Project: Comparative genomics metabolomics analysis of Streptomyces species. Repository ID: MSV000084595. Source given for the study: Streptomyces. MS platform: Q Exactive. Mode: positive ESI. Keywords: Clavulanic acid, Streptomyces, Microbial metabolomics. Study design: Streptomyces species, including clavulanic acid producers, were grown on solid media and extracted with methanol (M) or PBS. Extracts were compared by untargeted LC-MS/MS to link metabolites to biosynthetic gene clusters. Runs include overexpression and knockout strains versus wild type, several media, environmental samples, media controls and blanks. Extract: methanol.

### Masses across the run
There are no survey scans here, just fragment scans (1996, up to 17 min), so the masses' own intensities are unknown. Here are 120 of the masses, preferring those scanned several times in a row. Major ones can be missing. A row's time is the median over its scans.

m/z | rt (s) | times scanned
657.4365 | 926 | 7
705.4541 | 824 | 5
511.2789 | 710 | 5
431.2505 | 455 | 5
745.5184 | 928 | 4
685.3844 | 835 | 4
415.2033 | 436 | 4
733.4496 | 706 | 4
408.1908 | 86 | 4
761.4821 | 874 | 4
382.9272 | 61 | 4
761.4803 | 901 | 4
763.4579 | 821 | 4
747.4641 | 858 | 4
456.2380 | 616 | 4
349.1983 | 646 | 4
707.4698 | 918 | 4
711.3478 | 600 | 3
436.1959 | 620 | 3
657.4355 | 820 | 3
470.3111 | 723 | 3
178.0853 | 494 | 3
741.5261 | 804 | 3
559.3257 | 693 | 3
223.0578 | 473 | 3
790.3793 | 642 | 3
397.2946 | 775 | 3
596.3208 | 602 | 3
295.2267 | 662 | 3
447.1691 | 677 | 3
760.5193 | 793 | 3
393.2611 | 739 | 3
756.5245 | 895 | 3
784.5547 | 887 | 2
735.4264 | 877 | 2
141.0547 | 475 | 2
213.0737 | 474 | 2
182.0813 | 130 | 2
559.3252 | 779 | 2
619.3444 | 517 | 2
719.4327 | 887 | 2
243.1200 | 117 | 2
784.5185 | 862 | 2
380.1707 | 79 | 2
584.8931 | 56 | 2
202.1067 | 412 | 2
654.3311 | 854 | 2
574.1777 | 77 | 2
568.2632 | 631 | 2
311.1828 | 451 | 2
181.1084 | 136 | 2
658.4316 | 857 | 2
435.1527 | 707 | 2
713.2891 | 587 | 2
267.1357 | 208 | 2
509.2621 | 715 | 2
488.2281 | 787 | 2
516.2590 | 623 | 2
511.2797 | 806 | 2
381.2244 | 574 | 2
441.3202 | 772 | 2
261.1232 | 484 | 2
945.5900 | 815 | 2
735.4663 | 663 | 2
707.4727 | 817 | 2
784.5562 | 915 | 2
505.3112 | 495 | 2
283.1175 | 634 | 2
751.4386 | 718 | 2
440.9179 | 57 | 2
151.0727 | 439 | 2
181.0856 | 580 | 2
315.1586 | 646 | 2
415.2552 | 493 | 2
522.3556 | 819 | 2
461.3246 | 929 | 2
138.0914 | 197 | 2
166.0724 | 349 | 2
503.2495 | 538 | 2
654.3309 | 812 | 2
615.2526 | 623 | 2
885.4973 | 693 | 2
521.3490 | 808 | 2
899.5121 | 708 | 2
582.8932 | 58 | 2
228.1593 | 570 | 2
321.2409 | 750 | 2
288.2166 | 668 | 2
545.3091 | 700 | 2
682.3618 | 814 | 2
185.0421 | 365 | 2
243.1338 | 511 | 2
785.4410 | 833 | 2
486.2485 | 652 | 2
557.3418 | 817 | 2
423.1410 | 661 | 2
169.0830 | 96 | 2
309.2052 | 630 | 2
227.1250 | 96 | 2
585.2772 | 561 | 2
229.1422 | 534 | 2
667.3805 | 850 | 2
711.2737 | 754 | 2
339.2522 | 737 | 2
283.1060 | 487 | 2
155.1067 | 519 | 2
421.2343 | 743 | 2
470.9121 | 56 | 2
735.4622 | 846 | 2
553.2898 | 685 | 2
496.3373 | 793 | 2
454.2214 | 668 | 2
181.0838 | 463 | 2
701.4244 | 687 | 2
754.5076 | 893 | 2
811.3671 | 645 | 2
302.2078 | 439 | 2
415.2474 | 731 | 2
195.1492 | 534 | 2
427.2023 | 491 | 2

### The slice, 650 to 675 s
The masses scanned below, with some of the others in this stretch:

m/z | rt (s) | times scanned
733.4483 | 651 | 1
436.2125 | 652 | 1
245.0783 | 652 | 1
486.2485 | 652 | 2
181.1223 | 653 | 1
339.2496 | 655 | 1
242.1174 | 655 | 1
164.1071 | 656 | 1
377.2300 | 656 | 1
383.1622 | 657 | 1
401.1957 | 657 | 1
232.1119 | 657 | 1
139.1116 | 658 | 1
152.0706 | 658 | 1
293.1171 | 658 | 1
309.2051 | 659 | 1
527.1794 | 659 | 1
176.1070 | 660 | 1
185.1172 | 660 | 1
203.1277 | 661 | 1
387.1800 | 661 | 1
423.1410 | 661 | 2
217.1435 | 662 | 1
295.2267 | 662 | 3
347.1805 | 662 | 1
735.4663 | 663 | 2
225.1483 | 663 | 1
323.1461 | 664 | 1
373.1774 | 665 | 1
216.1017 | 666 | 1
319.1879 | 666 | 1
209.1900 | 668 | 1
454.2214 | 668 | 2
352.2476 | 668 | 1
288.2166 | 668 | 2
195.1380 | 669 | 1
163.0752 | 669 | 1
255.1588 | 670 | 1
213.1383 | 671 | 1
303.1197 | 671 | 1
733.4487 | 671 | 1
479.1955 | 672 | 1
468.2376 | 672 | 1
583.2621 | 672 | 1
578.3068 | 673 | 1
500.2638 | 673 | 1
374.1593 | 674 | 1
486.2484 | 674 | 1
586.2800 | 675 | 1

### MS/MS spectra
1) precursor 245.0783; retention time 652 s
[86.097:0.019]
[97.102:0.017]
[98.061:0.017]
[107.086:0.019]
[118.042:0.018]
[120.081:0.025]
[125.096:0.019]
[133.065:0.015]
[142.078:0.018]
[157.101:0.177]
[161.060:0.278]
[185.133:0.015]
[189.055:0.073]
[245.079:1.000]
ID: [M+Na]+ of C12H14O4; a weak lead is 2-hydroxyethyl (E)-3-(4-methoxyphenyl)prop-2-enoate, COc1ccc(C=CC(=O)OCCO)cc1 or something close to it. Confidence 0.50.
Peak assignments: m/z 107.086 C8H11+ (loss of C4H3NaO4); m/z 125.096 C8H13O+ (loss of C4HNaO3); m/z 133.065 C9H9O+ (loss of C3H5NaO3); m/z 161.060 C10H9O2+ (loss of C2H5NaO2); m/z 189.055 C11H9O3+; m/z 245.079 C12H14NaO4+ precursor
Possible structures for C12H14O4 [M+Na]+ (probability): 2-hydroxyethyl (E)-3-(4-methoxyphenyl)prop-2-enoate, COc1ccc(C=CC(=O)OCCO)cc1: 0.41; 2-hydroxyethyl 2-methyl-3-phenoxyprop-2-enoate, CC(=COc1ccccc1)C(=O)OCCO: 0.04; none of these: 0.55

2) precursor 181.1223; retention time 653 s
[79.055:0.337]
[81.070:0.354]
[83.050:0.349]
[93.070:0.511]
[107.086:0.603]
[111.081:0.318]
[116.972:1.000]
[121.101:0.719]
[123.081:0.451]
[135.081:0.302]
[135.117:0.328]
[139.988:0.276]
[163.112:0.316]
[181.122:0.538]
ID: Ion C11H17O2+, likely [M+H]+ of C11H16O2; structure open. Confidence 0.75.
Peak assignments: m/z 79.055 C6H7+ (loss of C5H10O2); m/z 81.070 C6H9+ (loss of C5H8O2); m/z 83.050 C5H7O+ (loss of C6H10O); m/z 93.070 C7H9+ (loss of C4H8O2); m/z 107.086 C8H11+ (loss of C3H6O2); m/z 111.081 C7H11O+ (loss of C4H6O); m/z 121.101 C9H13+ (loss of C2H4O2); m/z 123.081 C8H11O+ (loss of C3H6O); m/z 135.081 C9H11O+ (loss of C2H6O); m/z 135.117 C10H15+ (loss of CH2O2); m/z 163.112 C11H15O+ (loss of H2O); m/z 181.122 C11H17O2+ precursor
Possible structures for C11H16O2 [M+H]+ (probability): Dihydroactinidiolide, CC1(C)CCCC2(C)OC(=O)C=C12: 0.11; none of these: 0.89

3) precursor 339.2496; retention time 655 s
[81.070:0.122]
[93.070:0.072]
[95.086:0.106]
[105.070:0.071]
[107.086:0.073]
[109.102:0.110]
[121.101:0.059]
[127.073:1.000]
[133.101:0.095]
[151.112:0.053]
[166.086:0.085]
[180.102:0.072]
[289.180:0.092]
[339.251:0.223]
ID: Fragments with one fitting formula: 133.101 C10H13+, 121.101 C9H13+, 109.102 C8H13+, 107.086 C8H11+, 105.070 C8H9+, 95.086 C7H11+, 93.070 C7H9+, 81.070 C6H9+. No formula scored well. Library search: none.

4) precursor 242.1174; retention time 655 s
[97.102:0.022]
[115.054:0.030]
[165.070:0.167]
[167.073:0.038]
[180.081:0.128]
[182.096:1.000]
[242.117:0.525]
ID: The ion is C15H16NO2+. Confidence 1.00.
Peak assignments: m/z 165.070 C13H9+ (loss of C2H7NO2); m/z 180.081 C13H10N+ (loss of C2H6O2); m/z 182.096 C13H12N+ (loss of C2H4O2); m/z 242.117 C15H16NO2+ precursor

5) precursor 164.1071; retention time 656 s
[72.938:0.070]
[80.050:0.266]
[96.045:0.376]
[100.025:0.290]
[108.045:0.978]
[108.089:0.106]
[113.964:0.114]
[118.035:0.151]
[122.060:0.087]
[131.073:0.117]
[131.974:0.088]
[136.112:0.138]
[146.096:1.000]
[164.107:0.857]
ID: Ion C10H14NO+, likely [M+H]+ of C10H13NO; structure open. Confidence 0.90.
Peak assignments: m/z 80.050 C5H6N+ (loss of C5H8O); m/z 96.045 C5H6NO+ (loss of C5H8); m/z 108.045 C6H6NO+ (loss of C4H8); m/z 122.060 C7H8NO+ (loss of C3H6); m/z 131.073 C9H9N+•; m/z 136.112 C9H14N+ (loss of CO); m/z 146.096 C10H12N+ (loss of H2O); m/z 164.107 C10H14NO+ precursor
Possible structures for C10H13NO [M+H]+ (probability): Methcathinone, CNC(C)C(=O)c1ccccc1: 0.25; 2,3,6,7-Tetrahydro-7-methylcyclopent[b]azepin-8(1H)-one, CC1CC2=C(NCCC=C2)C1=O: 0.04; none of these: 0.71

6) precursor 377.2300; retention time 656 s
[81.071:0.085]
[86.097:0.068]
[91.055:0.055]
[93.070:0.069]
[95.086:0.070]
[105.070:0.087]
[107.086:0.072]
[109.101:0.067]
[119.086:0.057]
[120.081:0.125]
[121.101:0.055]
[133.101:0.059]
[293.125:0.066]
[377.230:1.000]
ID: Fragments with one fitting formula: 133.101 C10H13+, 121.101 C9H13+, 120.081 C8H10N+, 119.086 C9H11+, 109.101 C8H13+, 107.086 C8H11+, 105.070 C8H9+, 95.086 C7H11+, 93.070 C7H9+, 91.055 C7H7+, 86.097 C5H12N+, 81.071 C6H9+. Often a marker: 120.081 (phenylalanine immonium), 91.055 (benzyl or tropylium), 86.097 (leucine or isoleucine immonium); isomers are possible. No formula scored well. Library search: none.

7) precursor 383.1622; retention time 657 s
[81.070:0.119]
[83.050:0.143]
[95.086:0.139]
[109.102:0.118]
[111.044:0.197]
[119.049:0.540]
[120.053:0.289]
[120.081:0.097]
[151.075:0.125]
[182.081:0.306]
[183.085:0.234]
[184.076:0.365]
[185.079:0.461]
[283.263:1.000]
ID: Fragments with one fitting formula: 120.081 C8H10N+, 111.044 C6H7O2+, 109.102 C8H13+, 95.086 C7H11+, 83.050 C5H7O+, 81.070 C6H9+. No formula scored well. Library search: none.

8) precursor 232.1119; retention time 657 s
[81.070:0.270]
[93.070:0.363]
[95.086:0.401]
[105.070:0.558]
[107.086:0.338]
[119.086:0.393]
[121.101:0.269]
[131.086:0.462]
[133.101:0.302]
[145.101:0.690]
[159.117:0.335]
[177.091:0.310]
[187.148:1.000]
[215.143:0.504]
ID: Fragments with one fitting formula: 121.101 C9H13+, 107.086 C8H11+, 105.070 C8H9+, 95.086 C7H11+, 93.070 C7H9+, 81.070 C6H9+. No formula scored well. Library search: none.

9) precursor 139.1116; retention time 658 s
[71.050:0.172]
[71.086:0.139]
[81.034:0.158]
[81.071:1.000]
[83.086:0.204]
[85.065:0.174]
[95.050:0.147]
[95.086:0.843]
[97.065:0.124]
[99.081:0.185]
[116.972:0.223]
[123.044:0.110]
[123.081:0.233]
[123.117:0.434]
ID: The ion is C9H15O+. Confidence 0.99.
Peak assignments: m/z 71.050 C4H7O+ (loss of C5H8); m/z 71.086 C5H11+ (loss of C4H4O); m/z 81.034 C5H5O+ (loss of C4H10); m/z 81.071 C6H9+ (loss of C3H6O); m/z 83.086 C6H11+ (loss of C3H4O); m/z 85.065 C5H9O+ (loss of C4H6); m/z 95.050 C6H7O+ (loss of C3H8); m/z 95.086 C7H11+ (loss of C2H4O); m/z 97.065 C6H9O+ (loss of C3H6); m/z 99.081 C6H11O+ (loss of C3H4); m/z 123.081 C8H11O+ (loss of CH4)

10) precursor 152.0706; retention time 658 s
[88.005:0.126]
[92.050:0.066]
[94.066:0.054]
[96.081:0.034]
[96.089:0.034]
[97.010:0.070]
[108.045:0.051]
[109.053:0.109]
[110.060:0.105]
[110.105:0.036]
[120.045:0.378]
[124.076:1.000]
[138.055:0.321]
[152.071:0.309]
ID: The ion is C8H10NO2+. Confidence 1.00.
Peak assignments: m/z 92.050 C6H6N+ (loss of C2H4O2); m/z 94.066 C6H8N+ (loss of C2H2O2); m/z 108.045 C6H6NO+ (loss of C2H4O); m/z 109.053 C6H7NO+•; m/z 110.060 C6H8NO+ (loss of C2H2O); m/z 120.045 C7H6NO+ (loss of CH4O); m/z 124.076 C7H10NO+ (loss of CO); m/z 138.055 C7H8NO2+ (loss of CH2); m/z 152.071 C8H10NO2+ precursor

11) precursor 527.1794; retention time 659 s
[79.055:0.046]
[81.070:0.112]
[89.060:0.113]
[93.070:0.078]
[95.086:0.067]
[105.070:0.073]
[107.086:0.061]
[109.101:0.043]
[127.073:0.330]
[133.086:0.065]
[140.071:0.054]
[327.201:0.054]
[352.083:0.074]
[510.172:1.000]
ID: Fragments with one fitting formula: 140.071 C7H10NO2+, 133.086 C6H13O3+, 107.086 C8H11+, 105.070 C8H9+, 95.086 C7H11+, 93.070 C7H9+, 89.060 C4H9O2+, 81.070 C6H9+. No formula scored well. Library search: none.

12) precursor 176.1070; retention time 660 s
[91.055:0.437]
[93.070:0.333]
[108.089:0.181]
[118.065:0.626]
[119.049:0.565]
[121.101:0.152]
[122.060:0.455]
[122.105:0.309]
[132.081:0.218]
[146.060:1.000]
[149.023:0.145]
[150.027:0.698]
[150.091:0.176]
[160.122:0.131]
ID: Ion C11H14NO+, likely [M+H]+ of C11H13NO; structure open. Confidence 0.83.
Peak assignments: m/z 91.055 C7H7+ (loss of C4H7NO); m/z 93.070 C7H9+ (loss of C4H5NO); m/z 118.065 C8H8N+ (loss of C3H6O); m/z 119.049 C8H7O+ (loss of C3H7N); m/z 121.101 C9H13+ (loss of C2HNO); m/z 122.060 C7H8NO+ (loss of C4H6); m/z 132.081 C9H10N+ (loss of C2H4O); m/z 146.060 C9H8NO+ (loss of C2H6); m/z 150.091 C9H12NO+ (loss of C2H2)

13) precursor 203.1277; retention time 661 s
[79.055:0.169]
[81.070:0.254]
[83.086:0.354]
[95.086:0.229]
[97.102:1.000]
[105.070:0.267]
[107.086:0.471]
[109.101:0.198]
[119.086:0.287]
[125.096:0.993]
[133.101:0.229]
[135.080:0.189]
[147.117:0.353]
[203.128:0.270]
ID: The ion is C10H19O4+. Possibly formed in the source. Confidence 1.00.
Peak assignments: m/z 79.055 C6H7+; m/z 81.070 C6H9+ (loss of C4H10O4); m/z 83.086 C6H11+ (loss of C4H8O4); m/z 95.086 C7H11+ (loss of C3H8O4); m/z 97.102 C7H13+ (loss of C3H6O4); m/z 105.070 C8H9+; m/z 107.086 C8H11+; m/z 109.101 C8H13+ (loss of C2H6O4); m/z 119.086 C9H11+; m/z 125.096 C8H13O+ (loss of C2H6O3); m/z 135.080 C9H11O+; m/z 203.128 C10H19O4+ precursor

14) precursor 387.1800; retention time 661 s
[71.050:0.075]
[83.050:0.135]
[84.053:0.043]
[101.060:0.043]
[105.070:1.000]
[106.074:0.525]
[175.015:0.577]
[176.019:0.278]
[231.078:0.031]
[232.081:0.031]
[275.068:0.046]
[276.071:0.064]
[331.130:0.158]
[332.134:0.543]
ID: Ion C22H27O6+, likely [M+H]+ of C22H26O6; structure open. Some main peaks are unassigned, so the spectrum may be mixed.

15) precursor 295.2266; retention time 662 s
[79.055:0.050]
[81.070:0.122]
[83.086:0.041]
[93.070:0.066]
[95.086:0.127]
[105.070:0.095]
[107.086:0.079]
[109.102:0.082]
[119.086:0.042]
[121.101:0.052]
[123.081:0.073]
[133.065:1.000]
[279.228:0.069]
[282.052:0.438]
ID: The ion is C18H31O3+. Confidence 0.93.
Peak assignments: m/z 79.055 C6H7+; m/z 81.070 C6H9+; m/z 83.086 C6H11+; m/z 93.070 C7H9+; m/z 95.086 C7H11+; m/z 105.070 C8H9+ (loss of C10H22O3); m/z 107.086 C8H11+ (loss of C10H20O3); m/z 109.102 C8H13+ (loss of C10H18O3); m/z 119.086 C9H11+ (loss of C9H20O3); m/z 121.101 C9H13+ (loss of C9H18O3); m/z 123.081 C8H11O+ (loss of C10H20O2); m/z 133.065 C9H9O+

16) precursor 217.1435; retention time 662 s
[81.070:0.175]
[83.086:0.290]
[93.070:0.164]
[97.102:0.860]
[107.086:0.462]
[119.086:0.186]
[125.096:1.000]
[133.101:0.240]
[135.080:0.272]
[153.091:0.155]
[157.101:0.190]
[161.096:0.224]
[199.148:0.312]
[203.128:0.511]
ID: Ion C11H21O4+, likely [M+H]+ of C11H20O4; structure open. Confidence 0.97.
Peak assignments: m/z 81.070 C6H9+ (loss of C5H12O4); m/z 83.086 C6H11+ (loss of C5H10O4); m/z 93.070 C7H9+; m/z 97.102 C7H13+ (loss of C4H8O4); m/z 107.086 C8H11+; m/z 119.086 C9H11+; m/z 125.096 C8H13O+ (loss of C3H8O3); m/z 133.101 C10H13+; m/z 135.080 C9H11O+; m/z 153.091 C9H13O2+; m/z 203.128 C10H19O4+ (loss of CH2)
Possible structures for C11H20O4 [M+H]+ (probability): Dimethyl azelate, COC(=O)CCCCCCCC(=O)OC: 0.16; azelaic acid monoethyl ester, CCOC(=O)CCCCCCCC(=O)O: 0.07; 10-Methoxy-10-oxodecanoic acid, COC(=O)CCCCCCCCC(=O)O: 0.06; none of these: 0.71

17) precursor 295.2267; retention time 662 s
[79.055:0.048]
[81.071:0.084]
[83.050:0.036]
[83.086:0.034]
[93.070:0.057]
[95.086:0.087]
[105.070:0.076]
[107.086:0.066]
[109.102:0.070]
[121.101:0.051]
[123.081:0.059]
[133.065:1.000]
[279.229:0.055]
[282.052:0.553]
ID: The ion is C18H31O3+. Confidence 0.93.
Peak assignments: m/z 79.055 C6H7+; m/z 81.071 C6H9+; m/z 93.070 C7H9+; m/z 95.086 C7H11+; m/z 105.070 C8H9+ (loss of C10H22O3); m/z 107.086 C8H11+ (loss of C10H20O3); m/z 109.102 C8H13+ (loss of C10H18O3); m/z 121.101 C9H13+ (loss of C9H18O3); m/z 123.081 C8H11O+ (loss of C10H20O2); m/z 133.065 C9H9O+

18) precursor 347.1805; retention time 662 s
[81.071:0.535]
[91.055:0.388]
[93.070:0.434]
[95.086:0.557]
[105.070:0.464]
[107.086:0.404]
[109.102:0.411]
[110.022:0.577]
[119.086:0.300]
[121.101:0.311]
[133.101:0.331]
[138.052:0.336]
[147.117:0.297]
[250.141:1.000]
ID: Tentative formulas, best first: C15H27N2O7+ 0.80. If right, neutral C15H26N2O7, [M+H]+. Under C15H27N2O7+: assigned product ions: 147.117 C11H15+, 133.101 C10H13+, 121.101 C9H13+, 119.086 C9H11+, 109.102 C8H13+, 107.086 C8H11+, 105.070 C8H9+, 95.086 C7H11+, 93.070 C7H9+, 91.055 C7H7+, 81.071 C6H9+. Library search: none.

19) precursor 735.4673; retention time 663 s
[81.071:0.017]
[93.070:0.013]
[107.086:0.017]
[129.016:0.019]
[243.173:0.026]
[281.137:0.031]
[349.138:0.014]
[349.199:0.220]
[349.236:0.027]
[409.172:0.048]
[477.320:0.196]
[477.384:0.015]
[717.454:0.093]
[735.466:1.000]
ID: Ion C39H68NaO11+, likely [M+Na]+ of C39H68O11; structure open. This scan alone may not settle the call. Confidence 0.81.
Peak assignments: m/z 81.071 C6H9+; m/z 93.070 C7H9+; m/z 107.086 C8H11+; m/z 129.016 C3H6NaO4+; m/z 243.173 C15H24NaO+; m/z 281.137 C13H22NaO5+; m/z 349.199 C18H30NaO5+; m/z 349.236 C19H34NaO4+; m/z 409.172 C17H29O11+; m/z 477.320 C26H46NaO6+; m/z 717.454 C39H66NaO10+ (loss of H2O); m/z 735.466 C39H68NaO11+ precursor

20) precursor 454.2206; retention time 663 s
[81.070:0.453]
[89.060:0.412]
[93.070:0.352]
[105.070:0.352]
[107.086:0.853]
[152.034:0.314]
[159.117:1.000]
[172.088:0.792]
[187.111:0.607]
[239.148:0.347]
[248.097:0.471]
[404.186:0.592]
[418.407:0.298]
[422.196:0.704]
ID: Ion formula probably C26H32NO6+. Confidence 0.61.
Peak assignments: m/z 81.070 C6H9+; m/z 93.070 C7H9+; m/z 105.070 C8H9+; m/z 107.086 C8H11+; m/z 152.034 C7H6NO3+; m/z 159.117 C12H15+; m/z 172.088 C12H12O+•; m/z 187.111 C13H15O+; m/z 404.186 C25H26NO4+; m/z 422.196 C25H28NO5+ (loss of CH4O)

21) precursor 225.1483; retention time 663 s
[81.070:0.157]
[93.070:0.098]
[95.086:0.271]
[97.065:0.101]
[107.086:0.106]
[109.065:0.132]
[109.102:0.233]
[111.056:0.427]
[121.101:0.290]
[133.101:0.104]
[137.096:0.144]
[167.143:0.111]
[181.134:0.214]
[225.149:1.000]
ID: Ion C13H21O3+, likely [M+H]+ of C13H20O3; structure open. Confidence 0.75.
Peak assignments: m/z 81.070 C6H9+ (loss of C7H12O3); m/z 93.070 C7H9+ (loss of C6H12O3); m/z 95.086 C7H11+ (loss of C6H10O3); m/z 97.065 C6H9O+ (loss of C7H12O2); m/z 107.086 C8H11+ (loss of C5H10O3); m/z 109.065 C7H9O+ (loss of C6H12O2); m/z 109.102 C8H13+ (loss of C5H8O3); m/z 121.101 C9H13+ (loss of C4H8O3); m/z 133.101 C10H13+ (loss of C3H8O3); m/z 137.096 C9H13O+ (loss of C4H8O2); m/z 167.143 C11H19O+ (loss of C2H2O2); m/z 225.149 C13H21O3+ precursor

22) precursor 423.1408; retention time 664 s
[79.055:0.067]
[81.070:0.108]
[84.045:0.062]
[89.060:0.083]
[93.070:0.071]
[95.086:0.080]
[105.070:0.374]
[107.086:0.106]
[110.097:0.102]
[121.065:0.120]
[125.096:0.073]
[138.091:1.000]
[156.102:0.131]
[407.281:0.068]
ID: Ion formula probably C22H24NaO7+. This scan alone may not settle the call. Some main peaks are unassigned, so the spectrum may be mixed.

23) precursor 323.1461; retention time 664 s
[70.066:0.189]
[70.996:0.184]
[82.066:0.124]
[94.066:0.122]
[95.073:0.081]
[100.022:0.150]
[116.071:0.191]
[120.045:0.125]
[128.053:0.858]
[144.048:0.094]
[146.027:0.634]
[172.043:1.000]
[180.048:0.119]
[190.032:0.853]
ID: Fragments with one fitting formula: 116.071 C5H10NO2+, 94.066 C6H8N+, 82.066 C5H8N+, 70.066 C4H8N+. Often a marker: 70.066 (proline immonium); isomers are possible. No formula scored well. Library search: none.

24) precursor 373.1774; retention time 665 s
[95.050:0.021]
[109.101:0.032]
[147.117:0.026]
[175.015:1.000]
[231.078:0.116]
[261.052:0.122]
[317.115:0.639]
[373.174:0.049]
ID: The ion is C20H30KO4+. This ion alone may not settle the call. Confidence 0.91.
Peak assignments: m/z 175.015 C8H8KO2+ (loss of C12H22O2); m/z 231.078 C12H16KO2+ (loss of C8H14O2); m/z 261.052 C12H14KO4+ (loss of C8H16); m/z 317.115 C16H22KO4+ (loss of C4H8); m/z 373.174 C20H30KO4+ precursor

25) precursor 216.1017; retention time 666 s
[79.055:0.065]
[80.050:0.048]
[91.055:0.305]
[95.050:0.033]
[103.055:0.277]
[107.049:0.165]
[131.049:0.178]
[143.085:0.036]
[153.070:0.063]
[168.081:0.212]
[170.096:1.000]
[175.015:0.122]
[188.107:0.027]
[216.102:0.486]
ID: [M+H]+, C13H13NO2, O=C(O)C(Cc1ccccc1)n1cccc1, 3-phenyl-2-pyrrolylpropanoic acid [level 2].
Peak assignments: m/z 79.055 C6H7+ (loss of C7H7NO2); m/z 80.050 C5H6N+ (loss of C8H8O2); m/z 91.055 C7H7+ benzyl/tropylium; m/z 103.055 C8H7+ (loss of C5H7NO2); m/z 107.049 C7H7O+ (loss of C6H7NO); m/z 131.049 C9H7O+ (loss of C4H7NO); m/z 143.085 C11H11+ (loss of C2H3NO2); m/z 153.070 C12H9+ (loss of CH5NO2); m/z 168.081 C12H10N+ (loss of CH4O2); m/z 170.096 C12H12N+ (loss of CH2O2); m/z 188.107 C12H14NO+ (loss of CO); m/z 216.102 C13H14NO2+ precursor

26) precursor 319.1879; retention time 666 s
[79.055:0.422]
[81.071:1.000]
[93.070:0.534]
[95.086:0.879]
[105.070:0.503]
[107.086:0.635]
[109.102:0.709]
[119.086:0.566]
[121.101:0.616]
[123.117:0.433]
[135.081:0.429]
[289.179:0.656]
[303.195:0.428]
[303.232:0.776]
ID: Fragments with one fitting formula: 135.081 C9H11O+, 123.117 C9H15+, 121.101 C9H13+, 119.086 C9H11+, 109.102 C8H13+, 107.086 C8H11+, 105.070 C8H9+, 95.086 C7H11+, 93.070 C7H9+, 81.071 C6H9+, 79.055 C6H7+. No formula scored well. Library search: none.

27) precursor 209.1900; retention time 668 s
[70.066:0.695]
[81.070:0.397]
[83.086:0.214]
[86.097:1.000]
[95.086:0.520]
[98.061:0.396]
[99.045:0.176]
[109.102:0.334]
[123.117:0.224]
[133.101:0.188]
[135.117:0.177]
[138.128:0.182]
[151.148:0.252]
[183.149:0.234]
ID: Fragments with one fitting formula: 151.148 C11H19+, 138.128 C9H16N+, 135.117 C10H15+, 123.117 C9H15+, 109.102 C8H13+, 95.086 C7H11+, 83.086 C6H11+, 81.070 C6H9+. No formula scored well. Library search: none.

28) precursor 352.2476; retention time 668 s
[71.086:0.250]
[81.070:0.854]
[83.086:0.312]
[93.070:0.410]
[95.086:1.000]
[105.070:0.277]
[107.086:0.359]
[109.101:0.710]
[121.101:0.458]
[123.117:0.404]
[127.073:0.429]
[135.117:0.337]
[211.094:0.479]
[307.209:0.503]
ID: The ion is C20H34NO4+. Confidence 1.00.
Peak assignments: m/z 71.086 C5H11+; m/z 81.070 C6H9+; m/z 83.086 C6H11+; m/z 93.070 C7H9+; m/z 95.086 C7H11+; m/z 105.070 C8H9+; m/z 107.086 C8H11+; m/z 109.101 C8H13+; m/z 121.101 C9H13+; m/z 123.117 C9H15+; m/z 135.117 C10H15+

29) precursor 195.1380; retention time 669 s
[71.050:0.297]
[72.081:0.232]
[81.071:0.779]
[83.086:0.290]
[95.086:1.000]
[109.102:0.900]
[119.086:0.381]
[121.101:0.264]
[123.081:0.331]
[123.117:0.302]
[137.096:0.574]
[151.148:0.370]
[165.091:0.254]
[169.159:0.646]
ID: Precursor loses CO2 to 151.148. Fragments with one fitting formula: 151.148 C11H19+, 137.096 C9H13O+, 123.117 C9H15+, 123.081 C8H11O+, 121.101 C9H13+, 119.086 C9H11+, 109.102 C8H13+, 95.086 C7H11+, 83.086 C6H11+, 81.071 C6H9+, 72.081 C4H10N+. No formula scored well. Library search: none.

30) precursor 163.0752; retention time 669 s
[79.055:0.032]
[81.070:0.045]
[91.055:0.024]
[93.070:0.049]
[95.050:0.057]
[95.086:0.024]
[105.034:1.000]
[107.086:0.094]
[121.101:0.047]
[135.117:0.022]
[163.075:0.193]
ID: The ion is C10H11O2+. Confidence 1.00.
Peak assignments: m/z 81.070 C6H9+ (loss of C4H2O2); m/z 93.070 C7H9+ (loss of C3H2O2); m/z 95.050 C6H7O+ (loss of C4H4O); m/z 105.034 C7H5O+ (loss of C3H6O); m/z 107.086 C8H11+ (loss of C2O2); m/z 163.075 C10H11O2+ precursor

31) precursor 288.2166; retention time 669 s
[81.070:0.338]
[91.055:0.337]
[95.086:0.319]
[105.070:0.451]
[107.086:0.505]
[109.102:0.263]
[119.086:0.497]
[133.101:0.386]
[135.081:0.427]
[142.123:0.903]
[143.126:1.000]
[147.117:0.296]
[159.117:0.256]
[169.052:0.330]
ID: Fragments with one fitting formula: 142.123 C8H16NO+, 109.102 C8H13+, 95.086 C7H11+, 81.070 C6H9+. No formula scored well. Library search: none.

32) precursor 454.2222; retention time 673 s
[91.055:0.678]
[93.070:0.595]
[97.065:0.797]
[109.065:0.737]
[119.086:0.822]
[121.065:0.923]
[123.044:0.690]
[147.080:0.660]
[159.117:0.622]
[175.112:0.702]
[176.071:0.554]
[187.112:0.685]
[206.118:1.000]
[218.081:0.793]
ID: The ion is C26H32NO6+. This ion alone may not settle the call. Confidence 0.92.
Peak assignments: m/z 91.055 C7H7+; m/z 93.070 C7H9+; m/z 97.065 C6H9O+; m/z 109.065 C7H9O+; m/z 119.086 C9H11+; m/z 121.065 C8H9O+; m/z 123.044 C7H7O2+; m/z 147.080 C10H11O+; m/z 159.117 C12H15+; m/z 175.112 C12H15O+; m/z 176.071 C10H10NO2+; m/z 187.112 C13H15O+; m/z 206.118 C12H16NO2+; m/z 218.081 C12H12NO3+

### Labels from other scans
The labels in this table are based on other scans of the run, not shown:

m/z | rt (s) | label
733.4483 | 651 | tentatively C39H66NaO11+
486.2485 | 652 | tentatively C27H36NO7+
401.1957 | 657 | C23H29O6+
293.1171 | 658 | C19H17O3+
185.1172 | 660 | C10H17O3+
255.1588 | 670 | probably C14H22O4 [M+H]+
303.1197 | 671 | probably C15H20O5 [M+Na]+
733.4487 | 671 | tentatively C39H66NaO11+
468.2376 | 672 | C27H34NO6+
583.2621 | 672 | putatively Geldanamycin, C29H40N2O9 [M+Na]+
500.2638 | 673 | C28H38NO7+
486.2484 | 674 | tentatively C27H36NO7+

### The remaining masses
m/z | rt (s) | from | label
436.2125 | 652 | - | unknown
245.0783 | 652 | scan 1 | tentatively 2-hydroxyethyl (E)-3-(4-methoxyphenyl)prop-2-enoate or an isomer, C12H14O4 [M+Na]+
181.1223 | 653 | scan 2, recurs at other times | probably C11H16O2 [M+H]+ (perhaps background, or a peak's tail)
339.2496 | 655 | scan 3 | unknown
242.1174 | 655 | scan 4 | C15H16NO2+
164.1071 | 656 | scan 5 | probably C10H13NO [M+H]+
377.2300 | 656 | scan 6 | unknown
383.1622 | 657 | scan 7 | unknown
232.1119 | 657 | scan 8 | unknown
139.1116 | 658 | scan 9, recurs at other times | C9H15O+ (perhaps background, or a peak's tail)
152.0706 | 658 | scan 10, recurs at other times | C8H10NO2+ (perhaps background, or a peak's tail)
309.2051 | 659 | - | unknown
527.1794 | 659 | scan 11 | unknown
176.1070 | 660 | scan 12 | probably C11H13NO [M+H]+
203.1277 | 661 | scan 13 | C10H19O4+
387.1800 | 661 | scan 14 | probably C22H26O6 [M+H]+ (the spectrum may be mixed)
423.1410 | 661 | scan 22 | tentatively C22H24NaO7+ (the spectrum may be mixed)
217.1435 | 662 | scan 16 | probably C11H20O4 [M+H]+
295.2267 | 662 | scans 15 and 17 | C18H31O3+
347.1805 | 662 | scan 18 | unknown
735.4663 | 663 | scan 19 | probably C39H68O11 [M+Na]+
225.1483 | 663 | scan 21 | probably C13H20O3 [M+H]+
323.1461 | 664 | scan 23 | unknown
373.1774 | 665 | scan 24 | probably C20H30KO4+
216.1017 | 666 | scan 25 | putatively 3-phenyl-2-pyrrolylpropanoic acid, C13H13NO2 [M+H]+
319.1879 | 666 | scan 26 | unknown
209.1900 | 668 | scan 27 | unknown
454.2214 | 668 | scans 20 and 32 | tentatively C26H32NO6+
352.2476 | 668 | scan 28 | C20H34NO4+
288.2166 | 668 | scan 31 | unknown
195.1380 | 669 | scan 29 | unknown
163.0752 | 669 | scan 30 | C10H11O2+
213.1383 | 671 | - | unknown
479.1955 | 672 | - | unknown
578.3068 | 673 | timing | probably [M+NH4]+ of the molecule that gives 583.2621 (putatively Geldanamycin)
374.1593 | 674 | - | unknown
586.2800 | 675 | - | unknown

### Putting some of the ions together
- At 672 s, 2 masses probably come from one molecule, putatively Geldanamycin (C29H40N2O9): 583.2621 [M+Na]+ and 578.3068 [M+NH4]+.